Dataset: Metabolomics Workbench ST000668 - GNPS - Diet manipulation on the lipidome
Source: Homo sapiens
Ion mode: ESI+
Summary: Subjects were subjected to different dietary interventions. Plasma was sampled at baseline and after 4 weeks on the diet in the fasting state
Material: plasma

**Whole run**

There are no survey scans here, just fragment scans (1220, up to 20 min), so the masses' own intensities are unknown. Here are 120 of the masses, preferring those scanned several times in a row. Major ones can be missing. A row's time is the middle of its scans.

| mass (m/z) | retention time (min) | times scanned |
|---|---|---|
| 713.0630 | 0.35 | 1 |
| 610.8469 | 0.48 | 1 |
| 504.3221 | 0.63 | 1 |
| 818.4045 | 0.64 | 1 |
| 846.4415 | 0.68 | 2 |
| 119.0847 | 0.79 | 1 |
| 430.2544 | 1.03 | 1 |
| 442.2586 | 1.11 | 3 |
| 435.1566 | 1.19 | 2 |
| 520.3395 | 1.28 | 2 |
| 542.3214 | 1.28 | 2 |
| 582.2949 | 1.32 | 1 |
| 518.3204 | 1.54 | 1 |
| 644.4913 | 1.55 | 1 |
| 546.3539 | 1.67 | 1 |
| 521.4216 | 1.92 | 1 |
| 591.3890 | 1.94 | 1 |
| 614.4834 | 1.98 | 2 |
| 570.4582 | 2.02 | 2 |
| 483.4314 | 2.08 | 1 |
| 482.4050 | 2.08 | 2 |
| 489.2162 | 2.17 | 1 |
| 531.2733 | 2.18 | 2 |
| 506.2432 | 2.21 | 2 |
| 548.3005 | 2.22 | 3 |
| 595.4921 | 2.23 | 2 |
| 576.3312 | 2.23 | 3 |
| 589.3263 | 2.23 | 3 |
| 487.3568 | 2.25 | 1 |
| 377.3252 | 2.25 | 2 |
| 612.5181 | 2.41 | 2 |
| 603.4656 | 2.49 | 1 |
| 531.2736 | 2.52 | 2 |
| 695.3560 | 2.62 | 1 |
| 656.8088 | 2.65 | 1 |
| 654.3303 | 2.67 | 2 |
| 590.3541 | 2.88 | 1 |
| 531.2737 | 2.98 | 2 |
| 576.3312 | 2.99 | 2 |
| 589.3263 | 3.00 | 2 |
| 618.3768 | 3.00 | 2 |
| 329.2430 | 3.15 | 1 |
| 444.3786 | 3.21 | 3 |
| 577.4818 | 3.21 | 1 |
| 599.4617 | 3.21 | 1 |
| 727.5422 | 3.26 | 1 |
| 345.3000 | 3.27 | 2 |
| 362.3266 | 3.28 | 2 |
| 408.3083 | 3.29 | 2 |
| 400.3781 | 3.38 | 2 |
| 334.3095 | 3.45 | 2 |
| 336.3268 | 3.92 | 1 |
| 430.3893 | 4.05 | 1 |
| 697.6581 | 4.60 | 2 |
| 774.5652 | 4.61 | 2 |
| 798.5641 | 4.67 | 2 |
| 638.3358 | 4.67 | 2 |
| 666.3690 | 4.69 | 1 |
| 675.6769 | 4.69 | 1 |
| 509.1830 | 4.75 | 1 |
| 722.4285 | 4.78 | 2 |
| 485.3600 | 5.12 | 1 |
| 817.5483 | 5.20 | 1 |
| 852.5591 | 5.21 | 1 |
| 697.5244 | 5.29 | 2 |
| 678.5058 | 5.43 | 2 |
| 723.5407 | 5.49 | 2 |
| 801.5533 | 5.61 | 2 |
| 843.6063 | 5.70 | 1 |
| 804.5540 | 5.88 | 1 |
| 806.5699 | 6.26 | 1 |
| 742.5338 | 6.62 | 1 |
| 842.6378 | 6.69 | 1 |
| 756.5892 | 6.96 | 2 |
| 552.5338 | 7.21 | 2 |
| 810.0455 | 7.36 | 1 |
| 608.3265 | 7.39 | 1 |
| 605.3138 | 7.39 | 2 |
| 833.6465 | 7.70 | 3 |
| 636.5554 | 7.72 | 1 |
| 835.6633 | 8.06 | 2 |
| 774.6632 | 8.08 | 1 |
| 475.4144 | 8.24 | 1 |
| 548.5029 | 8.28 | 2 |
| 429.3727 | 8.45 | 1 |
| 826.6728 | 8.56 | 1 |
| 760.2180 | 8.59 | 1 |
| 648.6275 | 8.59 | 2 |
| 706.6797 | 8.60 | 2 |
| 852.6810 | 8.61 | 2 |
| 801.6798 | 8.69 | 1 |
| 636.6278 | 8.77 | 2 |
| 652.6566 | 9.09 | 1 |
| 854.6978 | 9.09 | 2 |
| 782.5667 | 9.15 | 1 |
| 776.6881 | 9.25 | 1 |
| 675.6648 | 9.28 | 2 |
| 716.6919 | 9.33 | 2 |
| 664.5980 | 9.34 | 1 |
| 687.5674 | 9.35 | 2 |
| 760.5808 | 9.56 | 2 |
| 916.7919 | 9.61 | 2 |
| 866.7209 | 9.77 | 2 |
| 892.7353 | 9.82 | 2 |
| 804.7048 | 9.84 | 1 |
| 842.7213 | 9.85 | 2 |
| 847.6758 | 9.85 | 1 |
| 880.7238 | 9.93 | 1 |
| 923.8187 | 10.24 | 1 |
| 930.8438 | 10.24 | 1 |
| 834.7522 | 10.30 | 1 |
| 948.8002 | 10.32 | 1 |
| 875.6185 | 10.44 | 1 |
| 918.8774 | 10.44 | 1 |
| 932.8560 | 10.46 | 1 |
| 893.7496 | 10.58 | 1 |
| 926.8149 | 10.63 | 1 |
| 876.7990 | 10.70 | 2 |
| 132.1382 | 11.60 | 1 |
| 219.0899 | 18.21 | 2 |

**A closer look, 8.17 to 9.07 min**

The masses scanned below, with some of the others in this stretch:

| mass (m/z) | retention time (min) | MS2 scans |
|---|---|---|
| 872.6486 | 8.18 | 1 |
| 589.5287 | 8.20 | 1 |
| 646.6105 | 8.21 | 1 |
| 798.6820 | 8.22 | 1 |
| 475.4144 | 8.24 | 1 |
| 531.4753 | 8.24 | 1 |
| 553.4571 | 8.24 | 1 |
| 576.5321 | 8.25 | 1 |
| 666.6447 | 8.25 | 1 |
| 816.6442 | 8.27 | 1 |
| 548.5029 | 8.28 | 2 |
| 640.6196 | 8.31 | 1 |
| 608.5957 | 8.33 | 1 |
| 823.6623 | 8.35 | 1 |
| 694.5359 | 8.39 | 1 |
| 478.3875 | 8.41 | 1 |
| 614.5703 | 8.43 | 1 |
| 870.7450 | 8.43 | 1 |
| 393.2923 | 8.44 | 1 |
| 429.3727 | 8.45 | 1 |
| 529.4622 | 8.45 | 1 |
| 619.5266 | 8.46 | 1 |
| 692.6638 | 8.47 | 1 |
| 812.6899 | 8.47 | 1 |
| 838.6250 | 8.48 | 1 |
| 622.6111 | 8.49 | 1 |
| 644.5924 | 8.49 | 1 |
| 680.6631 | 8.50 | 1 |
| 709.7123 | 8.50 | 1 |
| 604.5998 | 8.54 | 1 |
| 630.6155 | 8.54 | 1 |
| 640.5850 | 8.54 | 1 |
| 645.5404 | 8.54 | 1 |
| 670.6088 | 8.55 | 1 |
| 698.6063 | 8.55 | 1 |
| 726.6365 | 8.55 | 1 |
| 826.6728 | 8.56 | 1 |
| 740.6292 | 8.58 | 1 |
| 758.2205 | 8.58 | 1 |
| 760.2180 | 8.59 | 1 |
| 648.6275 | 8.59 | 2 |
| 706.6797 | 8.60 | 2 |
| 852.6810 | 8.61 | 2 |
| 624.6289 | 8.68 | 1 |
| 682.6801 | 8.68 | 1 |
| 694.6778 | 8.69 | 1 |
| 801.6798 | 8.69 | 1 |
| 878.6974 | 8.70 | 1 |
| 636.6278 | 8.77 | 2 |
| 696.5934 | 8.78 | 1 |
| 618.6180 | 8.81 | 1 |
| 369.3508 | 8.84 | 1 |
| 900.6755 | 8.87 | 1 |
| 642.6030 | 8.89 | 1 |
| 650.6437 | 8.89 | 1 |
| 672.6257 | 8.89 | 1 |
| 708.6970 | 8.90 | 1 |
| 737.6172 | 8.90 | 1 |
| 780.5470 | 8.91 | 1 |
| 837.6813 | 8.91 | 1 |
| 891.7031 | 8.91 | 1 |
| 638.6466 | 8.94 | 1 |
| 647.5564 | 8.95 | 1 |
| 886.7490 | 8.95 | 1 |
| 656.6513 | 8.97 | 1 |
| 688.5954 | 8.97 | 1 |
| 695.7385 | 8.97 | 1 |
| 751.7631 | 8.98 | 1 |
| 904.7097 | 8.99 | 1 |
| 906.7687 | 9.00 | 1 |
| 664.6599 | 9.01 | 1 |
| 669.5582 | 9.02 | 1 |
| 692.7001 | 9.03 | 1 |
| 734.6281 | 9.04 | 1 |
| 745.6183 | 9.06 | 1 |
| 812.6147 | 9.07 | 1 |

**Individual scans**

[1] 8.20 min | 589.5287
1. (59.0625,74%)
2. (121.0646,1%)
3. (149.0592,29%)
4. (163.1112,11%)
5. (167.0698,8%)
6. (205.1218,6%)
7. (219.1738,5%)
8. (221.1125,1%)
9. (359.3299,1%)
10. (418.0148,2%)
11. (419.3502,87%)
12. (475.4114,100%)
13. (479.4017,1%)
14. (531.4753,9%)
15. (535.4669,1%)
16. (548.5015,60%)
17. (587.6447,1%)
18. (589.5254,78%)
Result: Ion formula C37H69N2O3+; adduct and structure open. This ion alone may not settle the call. Confidence 0.96.
Fragment ions: 149.0592 = C9H9O2+; 163.1112 = C11H15O+; 167.0698 = C9H11O3+; 205.1218 = C13H17O2+; 219.1738 = C15H23O+; 419.3502 = C27H47O3+; 475.4114 = C31H55O3+; 531.4753 = C35H63O3+ (C2H6N2 lost); 548.5015 = C35H66NO3+ (C2H3N lost); 589.5254 = C37H69N2O3+ (precursor)

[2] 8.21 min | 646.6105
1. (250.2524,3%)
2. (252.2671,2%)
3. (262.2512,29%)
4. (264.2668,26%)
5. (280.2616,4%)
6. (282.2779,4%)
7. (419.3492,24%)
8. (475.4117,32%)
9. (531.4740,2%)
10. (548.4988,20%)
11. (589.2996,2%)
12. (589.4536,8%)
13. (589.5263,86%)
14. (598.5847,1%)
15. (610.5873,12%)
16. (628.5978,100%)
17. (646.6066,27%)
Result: Ion C42H80NO3+, likely [M+H]+ of C42H79NO3; structure open. Confidence 0.90.
Fragment ions: 262.2512 = C18H32N+; 264.2668 = C18H34N+; 282.2779 = C18H36NO+; 419.3492 = C27H47O3+; 475.4117 = C31H55O3+; 610.5873 = C42H76NO+ (2 H2O lost); 628.5978 = C42H78NO2+ (H2O lost); 646.6066 = C42H80NO3+ (precursor)

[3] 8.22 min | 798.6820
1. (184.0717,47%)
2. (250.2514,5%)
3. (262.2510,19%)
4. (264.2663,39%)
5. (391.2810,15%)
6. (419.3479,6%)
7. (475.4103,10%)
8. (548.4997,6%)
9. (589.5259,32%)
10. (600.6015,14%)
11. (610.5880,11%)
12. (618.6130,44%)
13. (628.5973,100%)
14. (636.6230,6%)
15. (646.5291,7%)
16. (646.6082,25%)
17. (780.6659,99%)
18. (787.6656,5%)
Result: Lipid: HexCer 41:1;O2 (C47H91NO8, [M+H]+). Sum composition; the individual chains are not resolved.
Fragment ions: 250.2514 = C17H32N+; 262.2510 = C18H32N+; 264.2663 = C18H34N+; 391.2810 = C24H39O4+; 548.4997 = C35H66NO3+; 618.6130 = C41H80NO2+; 646.5291 = C36H72NO8+; 646.6082 = C42H80NO3+; 780.6659 = C47H90NO7+ (H2O lost)

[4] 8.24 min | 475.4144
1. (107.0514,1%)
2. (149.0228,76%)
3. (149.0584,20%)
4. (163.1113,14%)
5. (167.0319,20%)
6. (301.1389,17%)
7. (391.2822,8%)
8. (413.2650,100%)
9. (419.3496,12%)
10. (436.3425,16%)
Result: Ion formula C31H55O3+; adduct and structure open. A better scan would help confirm this. Some main peaks are unassigned, so the spectrum may be mixed.

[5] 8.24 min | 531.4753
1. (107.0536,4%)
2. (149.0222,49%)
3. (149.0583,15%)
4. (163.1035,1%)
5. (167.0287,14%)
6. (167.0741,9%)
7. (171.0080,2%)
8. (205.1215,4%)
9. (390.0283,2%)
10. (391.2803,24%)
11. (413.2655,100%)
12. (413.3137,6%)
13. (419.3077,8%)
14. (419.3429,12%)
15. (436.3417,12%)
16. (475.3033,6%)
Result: Ion formula probably C35H63O3+. A better scan would help confirm this. Some main peaks are unassigned, so the spectrum may be mixed.

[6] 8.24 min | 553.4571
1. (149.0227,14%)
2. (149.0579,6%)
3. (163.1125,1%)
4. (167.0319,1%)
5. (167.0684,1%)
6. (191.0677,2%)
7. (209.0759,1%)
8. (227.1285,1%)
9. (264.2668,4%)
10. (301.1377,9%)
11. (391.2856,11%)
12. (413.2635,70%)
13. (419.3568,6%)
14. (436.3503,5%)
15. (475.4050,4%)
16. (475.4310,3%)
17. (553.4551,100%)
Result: Ion formula probably C35H62NaO3+. This ion alone may not settle the call.

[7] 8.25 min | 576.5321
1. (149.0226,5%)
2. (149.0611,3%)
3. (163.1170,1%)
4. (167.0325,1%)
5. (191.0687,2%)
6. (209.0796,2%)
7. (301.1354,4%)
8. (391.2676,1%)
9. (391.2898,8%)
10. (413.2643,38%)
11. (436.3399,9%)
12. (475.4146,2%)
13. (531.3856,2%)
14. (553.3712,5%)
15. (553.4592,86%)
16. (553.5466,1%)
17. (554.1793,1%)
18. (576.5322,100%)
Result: Ion formula probably C37H70NO3+. A better scan would help confirm this. Some main peaks are unassigned, so the spectrum may be mixed.

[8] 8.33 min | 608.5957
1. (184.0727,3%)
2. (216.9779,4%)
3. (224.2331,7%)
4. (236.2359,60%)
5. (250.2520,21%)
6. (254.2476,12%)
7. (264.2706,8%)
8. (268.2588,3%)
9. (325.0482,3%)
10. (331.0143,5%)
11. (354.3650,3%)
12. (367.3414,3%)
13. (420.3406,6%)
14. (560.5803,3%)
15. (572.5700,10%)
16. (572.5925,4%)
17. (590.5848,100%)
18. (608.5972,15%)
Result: Ion C39H78NO3+, likely [M+H]+ of C39H77NO3; structure open. A better scan would help confirm this. Confidence 0.81.
Fragment ions: 236.2359 = C16H30N+; 250.2520 = C17H32N+; 254.2476 = C16H32NO+; 590.5848 = C39H76NO2+ (H2O lost); 608.5972 = C39H78NO3+ (precursor)

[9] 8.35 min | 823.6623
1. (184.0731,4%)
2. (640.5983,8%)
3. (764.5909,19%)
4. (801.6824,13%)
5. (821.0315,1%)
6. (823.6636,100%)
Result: Ion C46H93N2NaO6P+, likely [M+Na]+ of C46H93N2O6P; structure open. Confidence 0.86.
Fragment ions: 764.5909 = C43H84NNaO6P+ (C3H9N lost); 823.6636 = C46H93N2NaO6P+ (precursor)

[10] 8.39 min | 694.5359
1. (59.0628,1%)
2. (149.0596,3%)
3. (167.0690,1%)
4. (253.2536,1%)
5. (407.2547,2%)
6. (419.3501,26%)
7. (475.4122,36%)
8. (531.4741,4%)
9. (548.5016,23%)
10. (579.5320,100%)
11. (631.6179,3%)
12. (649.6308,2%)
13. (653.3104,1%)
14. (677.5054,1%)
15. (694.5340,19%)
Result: Ion formula C37H77NO8P+; adduct and structure open. A better scan would help confirm this.

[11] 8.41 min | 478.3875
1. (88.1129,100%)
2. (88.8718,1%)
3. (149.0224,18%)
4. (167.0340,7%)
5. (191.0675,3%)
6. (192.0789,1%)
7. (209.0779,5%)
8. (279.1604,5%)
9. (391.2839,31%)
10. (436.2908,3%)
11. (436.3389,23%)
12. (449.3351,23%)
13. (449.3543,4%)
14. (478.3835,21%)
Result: Ion formula probably C29H52NO4+. Confidence 0.83.
Fragment ions: 88.1129 = C5H14N+; 149.0224 = C8H5O3+; 167.0340 = C8H7O4+; 279.1604 = C16H23O4+; 391.2839 = C24H39O4+ (C5H13N lost); 436.3389 = C26H46NO4+ (C3H6 lost); 478.3835 = C29H52NO4+ (precursor)

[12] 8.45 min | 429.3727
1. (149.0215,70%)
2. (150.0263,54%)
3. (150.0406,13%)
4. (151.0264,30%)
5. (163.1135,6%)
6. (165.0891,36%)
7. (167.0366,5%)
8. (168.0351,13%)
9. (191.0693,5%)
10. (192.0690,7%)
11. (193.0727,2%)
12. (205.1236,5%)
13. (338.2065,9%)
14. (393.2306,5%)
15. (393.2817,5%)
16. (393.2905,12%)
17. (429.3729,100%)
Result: Ion formula probably C29H49O2+. A better scan would help confirm this. Some main peaks are unassigned, so the spectrum may be mixed.

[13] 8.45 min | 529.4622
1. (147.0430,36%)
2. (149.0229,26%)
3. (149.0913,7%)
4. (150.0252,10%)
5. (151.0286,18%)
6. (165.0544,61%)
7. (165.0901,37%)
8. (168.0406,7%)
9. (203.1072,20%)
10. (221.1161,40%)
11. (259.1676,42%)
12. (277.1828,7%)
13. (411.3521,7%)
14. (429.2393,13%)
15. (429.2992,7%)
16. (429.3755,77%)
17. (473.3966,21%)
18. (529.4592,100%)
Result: Tentatively CCCCCCCCCCCCCCCCCCOC(=O)C=Cc1cc(C(C)(C)C)c(O)c(C(C)(C)C)c1 or a related isomer (C35H60O3, [M+H]+). A better scan would help confirm this. Confidence 0.55.
Fragment ions: 147.0430 = C9H7O2+; 149.0229 = C8H5O3+; 165.0544 = C9H9O3+; 165.0901 = C10H13O2+; 203.1072 = C13H15O2+; 221.1161 = C13H17O3+; 259.1676 = C17H23O2+; 429.3755 = C29H49O2+; 473.3966 = C31H53O3+ (C4H8 lost); 529.4592 = C35H61O3+ (precursor)

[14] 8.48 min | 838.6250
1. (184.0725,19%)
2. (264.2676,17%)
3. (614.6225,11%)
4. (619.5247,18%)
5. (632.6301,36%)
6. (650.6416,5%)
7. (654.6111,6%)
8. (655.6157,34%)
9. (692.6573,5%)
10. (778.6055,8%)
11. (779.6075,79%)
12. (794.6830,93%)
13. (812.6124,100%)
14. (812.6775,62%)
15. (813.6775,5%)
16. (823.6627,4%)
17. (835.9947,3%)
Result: Tentatively the lipid PC 38:1 (C46H90NO8P, [M+Na]+). This ion alone may not settle the call. Confidence 0.62.
Fragment ions: 650.6416 = C42H84NO3+; 655.6157 = C41H84O3P+; 778.6055 = C44H86NNaO6P+ (C2H4O2 lost)

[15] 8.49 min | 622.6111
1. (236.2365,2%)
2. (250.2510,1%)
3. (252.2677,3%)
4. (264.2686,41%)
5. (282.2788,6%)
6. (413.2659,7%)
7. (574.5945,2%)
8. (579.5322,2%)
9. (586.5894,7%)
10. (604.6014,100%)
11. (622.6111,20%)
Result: The fragments point to ceramide: Cer 18:1;O2/22:0, C40H79NO3, [M+H]+.
Fragment ions: 264.2686 = C18H34N+; 282.2788 = C18H36NO+; 586.5894 = C40H76NO+ (2 H2O lost); 604.6014 = C40H78NO2+ (H2O lost); 622.6111 = C40H80NO3+ (precursor)

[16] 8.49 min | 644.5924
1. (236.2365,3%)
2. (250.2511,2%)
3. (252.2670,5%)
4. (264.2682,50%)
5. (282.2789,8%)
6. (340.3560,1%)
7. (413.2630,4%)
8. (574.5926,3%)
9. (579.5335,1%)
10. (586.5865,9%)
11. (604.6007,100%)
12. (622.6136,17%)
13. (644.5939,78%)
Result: Comes out with scan 15, and together they fit one molecule, C40H79NO3, as [M+H]+ there and [M+Na]+ here. That would make the ion C40H79NNaO3+.
Fragment ions: 252.2670 = C17H34N+; 264.2682 = C18H34N+; 282.2789 = C18H36NO+; 586.5865 = C38H77NNaO+ (C2H2O2 lost); 644.5939 = C40H79NNaO3+ (precursor)

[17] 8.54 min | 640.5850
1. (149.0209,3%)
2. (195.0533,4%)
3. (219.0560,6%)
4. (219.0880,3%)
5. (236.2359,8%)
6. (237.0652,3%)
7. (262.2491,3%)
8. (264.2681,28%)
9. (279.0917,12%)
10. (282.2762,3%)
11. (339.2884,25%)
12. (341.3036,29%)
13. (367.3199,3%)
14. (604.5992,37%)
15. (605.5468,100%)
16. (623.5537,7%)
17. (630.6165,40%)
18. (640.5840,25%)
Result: Ion formula C39H78NO5+; adduct and structure open. Confidence 1.00. Class: Glycerolipids.
Fragment ions: 236.2359 = C16H30N+; 264.2681 = C18H34N+; 339.2884 = C21H39O3+; 341.3036 = C21H41O3+; 605.5468 = C39H73O4+ (H2O + NH3 lost); 640.5840 = C39H78NO5+ (precursor)

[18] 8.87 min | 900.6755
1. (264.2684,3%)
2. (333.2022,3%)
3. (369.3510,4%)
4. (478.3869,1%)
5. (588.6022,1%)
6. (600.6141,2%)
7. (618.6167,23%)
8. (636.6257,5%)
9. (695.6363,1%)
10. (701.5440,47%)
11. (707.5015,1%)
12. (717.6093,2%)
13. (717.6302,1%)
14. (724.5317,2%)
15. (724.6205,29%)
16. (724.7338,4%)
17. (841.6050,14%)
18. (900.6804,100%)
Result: Ion formula probably C52H96NNaO7P+. A better scan would help confirm this. Confidence 0.64.
Fragment ions: 264.2684 = C18H34N+; 333.2022 = C18H30NaO4+; 636.6257 = C41H82NO3+; 724.5317 = C41H75NO7P+; 841.6050 = C49H87NaO7P+ (C3H9N lost); 900.6804 = C52H96NNaO7P+ (precursor)

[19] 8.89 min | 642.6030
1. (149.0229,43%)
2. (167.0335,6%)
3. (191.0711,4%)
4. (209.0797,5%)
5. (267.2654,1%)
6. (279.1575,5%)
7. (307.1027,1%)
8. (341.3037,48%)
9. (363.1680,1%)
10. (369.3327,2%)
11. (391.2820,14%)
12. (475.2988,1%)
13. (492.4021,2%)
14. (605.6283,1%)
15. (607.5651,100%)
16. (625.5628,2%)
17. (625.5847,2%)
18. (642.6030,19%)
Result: DG 18:0_18:0, C39H76O5, [M+NH4]+; diacylglycerol by its class-specific fragments. Branching and the place of the chain on the backbone are not determined.
Fragment ions: 341.3037 = C21H41O3+; 607.5651 = C39H75O4+ (H2O + NH3 lost); 642.6030 = C39H80NO5+ (precursor)

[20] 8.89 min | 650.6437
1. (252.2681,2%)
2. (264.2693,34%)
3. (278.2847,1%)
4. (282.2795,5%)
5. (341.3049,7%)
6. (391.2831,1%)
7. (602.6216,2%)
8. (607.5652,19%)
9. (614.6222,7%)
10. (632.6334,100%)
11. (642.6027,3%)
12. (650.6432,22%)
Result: [M+H]+ of Cer 18:1;O2/24:0, C42H83NO3 (rule-based lipid annotation).
Fragment ions: 264.2693 = C18H34N+; 282.2795 = C18H36NO+; 341.3049 = C21H41O3+; 614.6222 = C42H80NO+ (2 H2O lost); 632.6334 = C42H82NO2+ (H2O lost); 650.6432 = C42H84NO3+ (precursor)

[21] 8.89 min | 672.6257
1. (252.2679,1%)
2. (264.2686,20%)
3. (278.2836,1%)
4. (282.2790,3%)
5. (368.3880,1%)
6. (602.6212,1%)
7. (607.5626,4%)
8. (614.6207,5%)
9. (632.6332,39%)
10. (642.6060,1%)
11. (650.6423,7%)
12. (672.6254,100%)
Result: Comes out with scan 20, and together they fit one molecule, C42H83NO3, as [M+H]+ there and [M+Na]+ here. The ion is then C42H83NNaO3+.
Fragment ions: 264.2686 = C18H34N+; 282.2790 = C18H36NO+; 672.6254 = C42H83NNaO3+ (precursor)

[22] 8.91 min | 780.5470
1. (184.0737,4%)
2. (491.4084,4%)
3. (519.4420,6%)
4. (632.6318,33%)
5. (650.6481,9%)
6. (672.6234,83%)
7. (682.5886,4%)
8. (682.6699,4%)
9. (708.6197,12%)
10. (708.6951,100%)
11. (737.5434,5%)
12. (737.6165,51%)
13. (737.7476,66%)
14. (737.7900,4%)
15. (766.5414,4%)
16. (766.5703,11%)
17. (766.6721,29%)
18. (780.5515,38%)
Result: Ion formula probably C44H79NO8P+. A better scan would help confirm this. Some main peaks are unassigned, so the spectrum may be mixed.

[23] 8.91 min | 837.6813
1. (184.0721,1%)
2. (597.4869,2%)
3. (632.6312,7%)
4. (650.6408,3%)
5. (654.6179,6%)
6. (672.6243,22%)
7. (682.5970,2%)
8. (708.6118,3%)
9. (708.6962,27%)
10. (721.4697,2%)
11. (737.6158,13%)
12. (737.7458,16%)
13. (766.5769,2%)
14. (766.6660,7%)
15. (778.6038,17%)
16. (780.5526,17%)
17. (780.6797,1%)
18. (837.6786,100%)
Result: Ion formula probably C47H95N2NaO6P+.

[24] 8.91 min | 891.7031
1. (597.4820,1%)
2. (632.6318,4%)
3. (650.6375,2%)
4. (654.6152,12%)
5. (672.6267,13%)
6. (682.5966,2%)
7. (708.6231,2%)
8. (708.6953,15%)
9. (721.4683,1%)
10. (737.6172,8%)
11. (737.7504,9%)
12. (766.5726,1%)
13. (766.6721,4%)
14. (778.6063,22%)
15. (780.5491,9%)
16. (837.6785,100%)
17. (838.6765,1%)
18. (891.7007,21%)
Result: Ion formula probably C55H96NaO7+.
Fragment ions: 737.6172 = C52H81O2+; 778.6063 = C48H83NaO6+•; 891.7007 = C55H96NaO7+ (precursor)

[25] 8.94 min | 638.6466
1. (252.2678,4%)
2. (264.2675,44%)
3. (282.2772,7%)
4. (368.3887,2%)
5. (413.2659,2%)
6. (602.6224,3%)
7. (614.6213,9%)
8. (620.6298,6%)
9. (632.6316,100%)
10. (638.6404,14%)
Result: Ion formula C41H84NO3+; adduct and structure open. Some main peaks are unassigned, so the spectrum may be mixed.

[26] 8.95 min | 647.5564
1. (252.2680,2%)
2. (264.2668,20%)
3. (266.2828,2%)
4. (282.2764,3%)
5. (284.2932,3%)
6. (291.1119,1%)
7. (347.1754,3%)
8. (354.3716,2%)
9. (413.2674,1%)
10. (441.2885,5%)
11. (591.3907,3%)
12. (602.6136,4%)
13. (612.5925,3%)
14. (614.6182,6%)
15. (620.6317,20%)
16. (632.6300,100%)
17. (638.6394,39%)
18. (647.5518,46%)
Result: Appears at about the same time as scan 19, and together they fit one molecule, C39H76O5, as [M+NH4]+ there and [M+Na]+ here. So this ion is probably C39H76NaO5+.

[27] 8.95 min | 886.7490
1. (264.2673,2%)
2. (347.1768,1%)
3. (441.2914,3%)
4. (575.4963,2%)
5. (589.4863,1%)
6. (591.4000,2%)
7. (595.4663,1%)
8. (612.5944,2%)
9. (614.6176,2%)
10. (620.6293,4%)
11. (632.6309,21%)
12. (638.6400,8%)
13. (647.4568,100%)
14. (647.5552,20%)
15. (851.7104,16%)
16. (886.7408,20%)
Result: Ion formula C55H100NO7+; adduct and structure open. A better scan would help confirm this. Some main peaks are unassigned, so the spectrum may be mixed.

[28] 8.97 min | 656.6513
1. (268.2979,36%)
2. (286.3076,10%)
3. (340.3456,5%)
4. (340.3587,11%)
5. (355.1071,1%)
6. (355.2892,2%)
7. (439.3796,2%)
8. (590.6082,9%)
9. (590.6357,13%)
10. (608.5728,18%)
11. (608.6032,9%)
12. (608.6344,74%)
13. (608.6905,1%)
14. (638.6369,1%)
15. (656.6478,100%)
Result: Candidate ion formulas, none certain: C41H86NO4+, score 0.86. The first would be C41H85NO4 as [M+H]+. Assuming C41H86NO4+: assigned ions: 608.6344 C40H82NO2+, 340.3587 C22H46NO+, 268.2979 C18H38N+.

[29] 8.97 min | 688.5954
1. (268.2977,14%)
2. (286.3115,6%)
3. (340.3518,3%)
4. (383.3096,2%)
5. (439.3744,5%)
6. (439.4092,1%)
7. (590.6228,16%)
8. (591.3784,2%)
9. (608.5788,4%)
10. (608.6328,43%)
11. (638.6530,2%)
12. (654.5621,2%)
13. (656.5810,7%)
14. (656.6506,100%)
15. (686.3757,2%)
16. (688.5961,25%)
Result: Comes out with scan 20, and together they fit one molecule, C42H83NO3, as [M+H]+ there and [M+K]+ here. Going by this scan only: Likely inorganic or metal-containing ion. Confidence 0.80.

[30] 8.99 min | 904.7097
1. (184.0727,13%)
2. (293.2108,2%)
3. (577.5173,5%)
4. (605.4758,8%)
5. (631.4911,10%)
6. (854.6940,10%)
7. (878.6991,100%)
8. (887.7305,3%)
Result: Tentatively the lipid PC O-46:6 (C54H98NO7P, [M+H]+). A better scan would help confirm this. Confidence 0.67.
Fragment ions: 184.0727 = C5H15NO4P+; 577.5173 = C37H69O4+; 854.6940 = C50H97NO7P+ (C4H2 lost); 878.6991 = C52H97NO7P+ (C2H2 lost)

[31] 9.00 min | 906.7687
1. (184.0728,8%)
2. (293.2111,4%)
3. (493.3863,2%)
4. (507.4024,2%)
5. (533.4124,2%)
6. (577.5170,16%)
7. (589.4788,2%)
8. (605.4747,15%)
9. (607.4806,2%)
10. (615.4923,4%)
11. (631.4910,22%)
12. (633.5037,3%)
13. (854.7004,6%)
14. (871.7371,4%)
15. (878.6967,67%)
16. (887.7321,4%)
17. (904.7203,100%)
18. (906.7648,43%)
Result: Ion formula probably C55H104NO8+. A better scan would help confirm this. Some main peaks are unassigned, so the spectrum may be mixed.

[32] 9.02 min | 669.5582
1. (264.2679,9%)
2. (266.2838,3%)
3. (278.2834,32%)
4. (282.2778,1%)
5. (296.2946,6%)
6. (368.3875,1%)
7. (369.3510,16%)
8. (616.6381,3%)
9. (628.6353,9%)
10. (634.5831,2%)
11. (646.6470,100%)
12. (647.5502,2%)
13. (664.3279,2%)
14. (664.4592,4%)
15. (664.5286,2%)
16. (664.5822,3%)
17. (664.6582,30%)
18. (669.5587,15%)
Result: Ion formula probably C47H73O2+. A better scan would help confirm this. Some main peaks are unassigned, so the spectrum may be mixed.

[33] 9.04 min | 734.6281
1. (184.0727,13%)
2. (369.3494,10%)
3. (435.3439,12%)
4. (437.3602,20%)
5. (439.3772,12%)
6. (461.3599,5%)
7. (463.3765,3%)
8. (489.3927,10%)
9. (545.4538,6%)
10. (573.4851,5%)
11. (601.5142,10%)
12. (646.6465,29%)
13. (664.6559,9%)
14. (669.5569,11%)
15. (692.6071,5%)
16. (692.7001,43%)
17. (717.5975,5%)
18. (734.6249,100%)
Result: Ion formula probably C45H84NO6+. Confidence 0.74. Class: Glycerolipids.
Fragment ions: 369.3494 = C27H45+; 435.3439 = C27H47O4+; 437.3602 = C27H49O4+; 439.3772 = C27H51O4+; 461.3599 = C29H49O4+; 463.3765 = C29H51O4+; 489.3927 = C31H53O4+; 545.4538 = C35H61O4+; 573.4851 = C37H65O4+; 601.5142 = C39H69O4+; 646.6465 = C43H84NO2+ (C2O4 lost); 717.5975 = C45H81O6+ (NH3 lost); 734.6249 = C45H84NO6+ (precursor)

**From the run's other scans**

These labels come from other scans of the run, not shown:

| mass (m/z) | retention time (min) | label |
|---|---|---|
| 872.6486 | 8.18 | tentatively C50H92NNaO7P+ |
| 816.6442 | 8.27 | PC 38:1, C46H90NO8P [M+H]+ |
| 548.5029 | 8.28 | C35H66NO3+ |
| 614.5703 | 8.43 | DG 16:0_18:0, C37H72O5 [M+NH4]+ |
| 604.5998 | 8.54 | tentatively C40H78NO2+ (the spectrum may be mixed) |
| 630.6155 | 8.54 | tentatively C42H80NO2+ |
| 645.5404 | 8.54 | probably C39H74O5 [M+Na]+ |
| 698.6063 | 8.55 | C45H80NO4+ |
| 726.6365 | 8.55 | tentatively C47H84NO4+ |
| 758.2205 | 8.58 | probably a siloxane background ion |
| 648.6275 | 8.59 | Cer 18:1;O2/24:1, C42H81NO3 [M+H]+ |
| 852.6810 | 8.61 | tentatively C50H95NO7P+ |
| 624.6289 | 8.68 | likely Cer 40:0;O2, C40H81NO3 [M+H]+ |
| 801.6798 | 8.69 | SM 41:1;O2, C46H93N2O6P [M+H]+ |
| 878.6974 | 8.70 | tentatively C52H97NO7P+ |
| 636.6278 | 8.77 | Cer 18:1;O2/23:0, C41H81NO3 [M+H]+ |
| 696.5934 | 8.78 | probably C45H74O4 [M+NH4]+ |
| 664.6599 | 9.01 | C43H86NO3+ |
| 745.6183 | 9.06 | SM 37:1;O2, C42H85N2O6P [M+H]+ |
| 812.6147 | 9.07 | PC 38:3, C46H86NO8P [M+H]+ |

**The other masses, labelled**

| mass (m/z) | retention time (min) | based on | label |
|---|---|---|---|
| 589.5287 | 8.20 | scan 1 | probably C37H69N2O3+ |
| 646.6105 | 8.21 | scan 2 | probably C42H79NO3 [M+H]+ |
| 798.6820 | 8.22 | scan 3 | HexCer 41:1;O2, C47H91NO8 [M+H]+ |
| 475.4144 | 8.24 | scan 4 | probably C31H55O3+ (the spectrum may be mixed) |
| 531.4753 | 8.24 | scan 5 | tentatively C35H63O3+ (the spectrum may be mixed) |
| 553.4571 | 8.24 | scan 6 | tentatively C35H62NaO3+ |
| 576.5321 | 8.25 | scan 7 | tentatively C37H70NO3+ (the spectrum may be mixed) |
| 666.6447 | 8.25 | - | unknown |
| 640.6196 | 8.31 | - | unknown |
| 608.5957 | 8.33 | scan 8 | probably C39H77NO3 [M+H]+ |
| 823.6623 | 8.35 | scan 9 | probably C46H93N2O6P [M+Na]+ |
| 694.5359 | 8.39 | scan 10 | probably C37H77NO8P+ |
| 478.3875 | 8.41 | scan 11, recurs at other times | tentatively C29H52NO4+ (perhaps background, or a peak's tail) |
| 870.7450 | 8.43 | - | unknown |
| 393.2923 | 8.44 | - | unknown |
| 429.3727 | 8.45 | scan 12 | tentatively C29H49O2+ (the spectrum may be mixed) |
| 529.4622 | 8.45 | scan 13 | tentatively CCCCCCCCCCCCCCCCCCOC(=O)C=Cc1cc(C(C)(C)C)c(O)c(C(C)(C)C)c1 or an isomer, C35H60O3 [M+H]+, usually a lab contaminant |
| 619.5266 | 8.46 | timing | probably [M+Na]+ of the molecule that gives 614.5703 (DG 16:0_18:0) |
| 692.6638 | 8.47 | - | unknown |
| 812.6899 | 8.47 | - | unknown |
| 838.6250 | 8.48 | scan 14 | tentatively PC 38:1, C46H90NO8P [M+Na]+ |
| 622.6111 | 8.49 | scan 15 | Cer 18:1;O2/22:0, C40H79NO3 [M+H]+ |
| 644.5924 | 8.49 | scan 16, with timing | probably [M+Na]+ of the molecule that gives 622.6111 (Cer 18:1;O2/22:0) |
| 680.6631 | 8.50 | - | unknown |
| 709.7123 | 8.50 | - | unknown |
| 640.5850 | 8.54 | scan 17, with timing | probably [M+NH4]+ of the molecule that gives 645.5404 (C39H74O5) |
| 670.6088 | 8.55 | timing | probably [M+Na]+ of the molecule that gives 648.6275 (Cer 18:1;O2/24:1) |
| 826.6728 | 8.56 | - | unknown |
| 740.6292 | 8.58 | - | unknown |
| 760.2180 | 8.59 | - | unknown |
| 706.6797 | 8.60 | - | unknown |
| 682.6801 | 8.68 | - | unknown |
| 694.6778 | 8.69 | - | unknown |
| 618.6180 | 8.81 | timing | probably [M+H-H2O]+ of the molecule that gives 636.6278 (Cer 18:1;O2/23:0) |
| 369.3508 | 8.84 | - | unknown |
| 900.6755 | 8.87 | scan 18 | tentatively C52H96NNaO7P+ |
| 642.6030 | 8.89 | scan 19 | DG 18:0_18:0, C39H76O5 [M+NH4]+ |
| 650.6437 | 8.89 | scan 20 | Cer 18:1;O2/24:0, C42H83NO3 [M+H]+ |
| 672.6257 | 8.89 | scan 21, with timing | probably [M+Na]+ of the molecule that gives 650.6437 (Cer 18:1;O2/24:0) |
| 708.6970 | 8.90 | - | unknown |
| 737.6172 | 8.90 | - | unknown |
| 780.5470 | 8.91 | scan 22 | tentatively C44H79NO8P+ (the spectrum may be mixed) |
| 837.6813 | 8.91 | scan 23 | tentatively C47H95N2NaO6P+ |
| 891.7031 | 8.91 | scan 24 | tentatively C55H96NaO7+ |
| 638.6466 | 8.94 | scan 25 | probably C41H84NO3+ (the spectrum may be mixed) |
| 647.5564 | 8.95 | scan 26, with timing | probably [M+Na]+ of the molecule that gives 642.6030 (DG 18:0_18:0) |
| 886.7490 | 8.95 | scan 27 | probably C55H100NO7+ (the spectrum may be mixed) |
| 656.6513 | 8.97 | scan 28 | unknown |
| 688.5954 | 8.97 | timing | probably [M+K]+ of the molecule that gives 650.6437 (Cer 18:1;O2/24:0) |
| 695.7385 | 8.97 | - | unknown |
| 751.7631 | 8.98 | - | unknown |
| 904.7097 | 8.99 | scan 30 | tentatively PC O-46:6, C54H98NO7P [M+H]+ |
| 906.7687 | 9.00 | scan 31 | tentatively C55H104NO8+ (the spectrum may be mixed) |
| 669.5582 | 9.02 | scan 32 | tentatively C47H73O2+ (the spectrum may be mixed) |
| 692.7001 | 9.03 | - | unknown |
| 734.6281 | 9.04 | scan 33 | tentatively C45H84NO6+ |

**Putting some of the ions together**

- At 8.43 min, 2 masses probably come from one molecule, DG 16:0_18:0 (C37H72O5): 614.5703 [M+NH4]+ and 619.5266 [M+Na]+.
- At 8.49 min, 2 masses probably come from one molecule, Cer 18:1;O2/22:0 (C40H79NO3): 622.6111 [M+H]+ and 644.5924 [M+Na]+.
- At 8.54 min, 2 masses probably come from one molecule, C39H74O5: 645.5404 [M+Na]+ and 640.5850 [M+NH4]+.
- At 8.59 min, 2 masses probably come from one molecule, Cer 18:1;O2/24:1 (C42H81NO3): 648.6275 [M+H]+ and 670.6088 [M+Na]+.
- At 8.77 min, 2 masses probably come from one molecule, Cer 18:1;O2/23:0 (C41H81NO3): 636.6278 [M+H]+ and 618.6180 [M+H-H2O]+.
- At 8.89 min, 2 masses probably come from one molecule, DG 18:0_18:0 (C39H76O5): 642.6030 [M+NH4]+ and 647.5564 [M+Na]+.
- At 8.89 min, 3 masses probably come from one molecule, Cer 18:1;O2/24:0 (C42H83NO3): 650.6437 [M+H]+, 672.6257 [M+Na]+ and 688.5954 [M+K]+.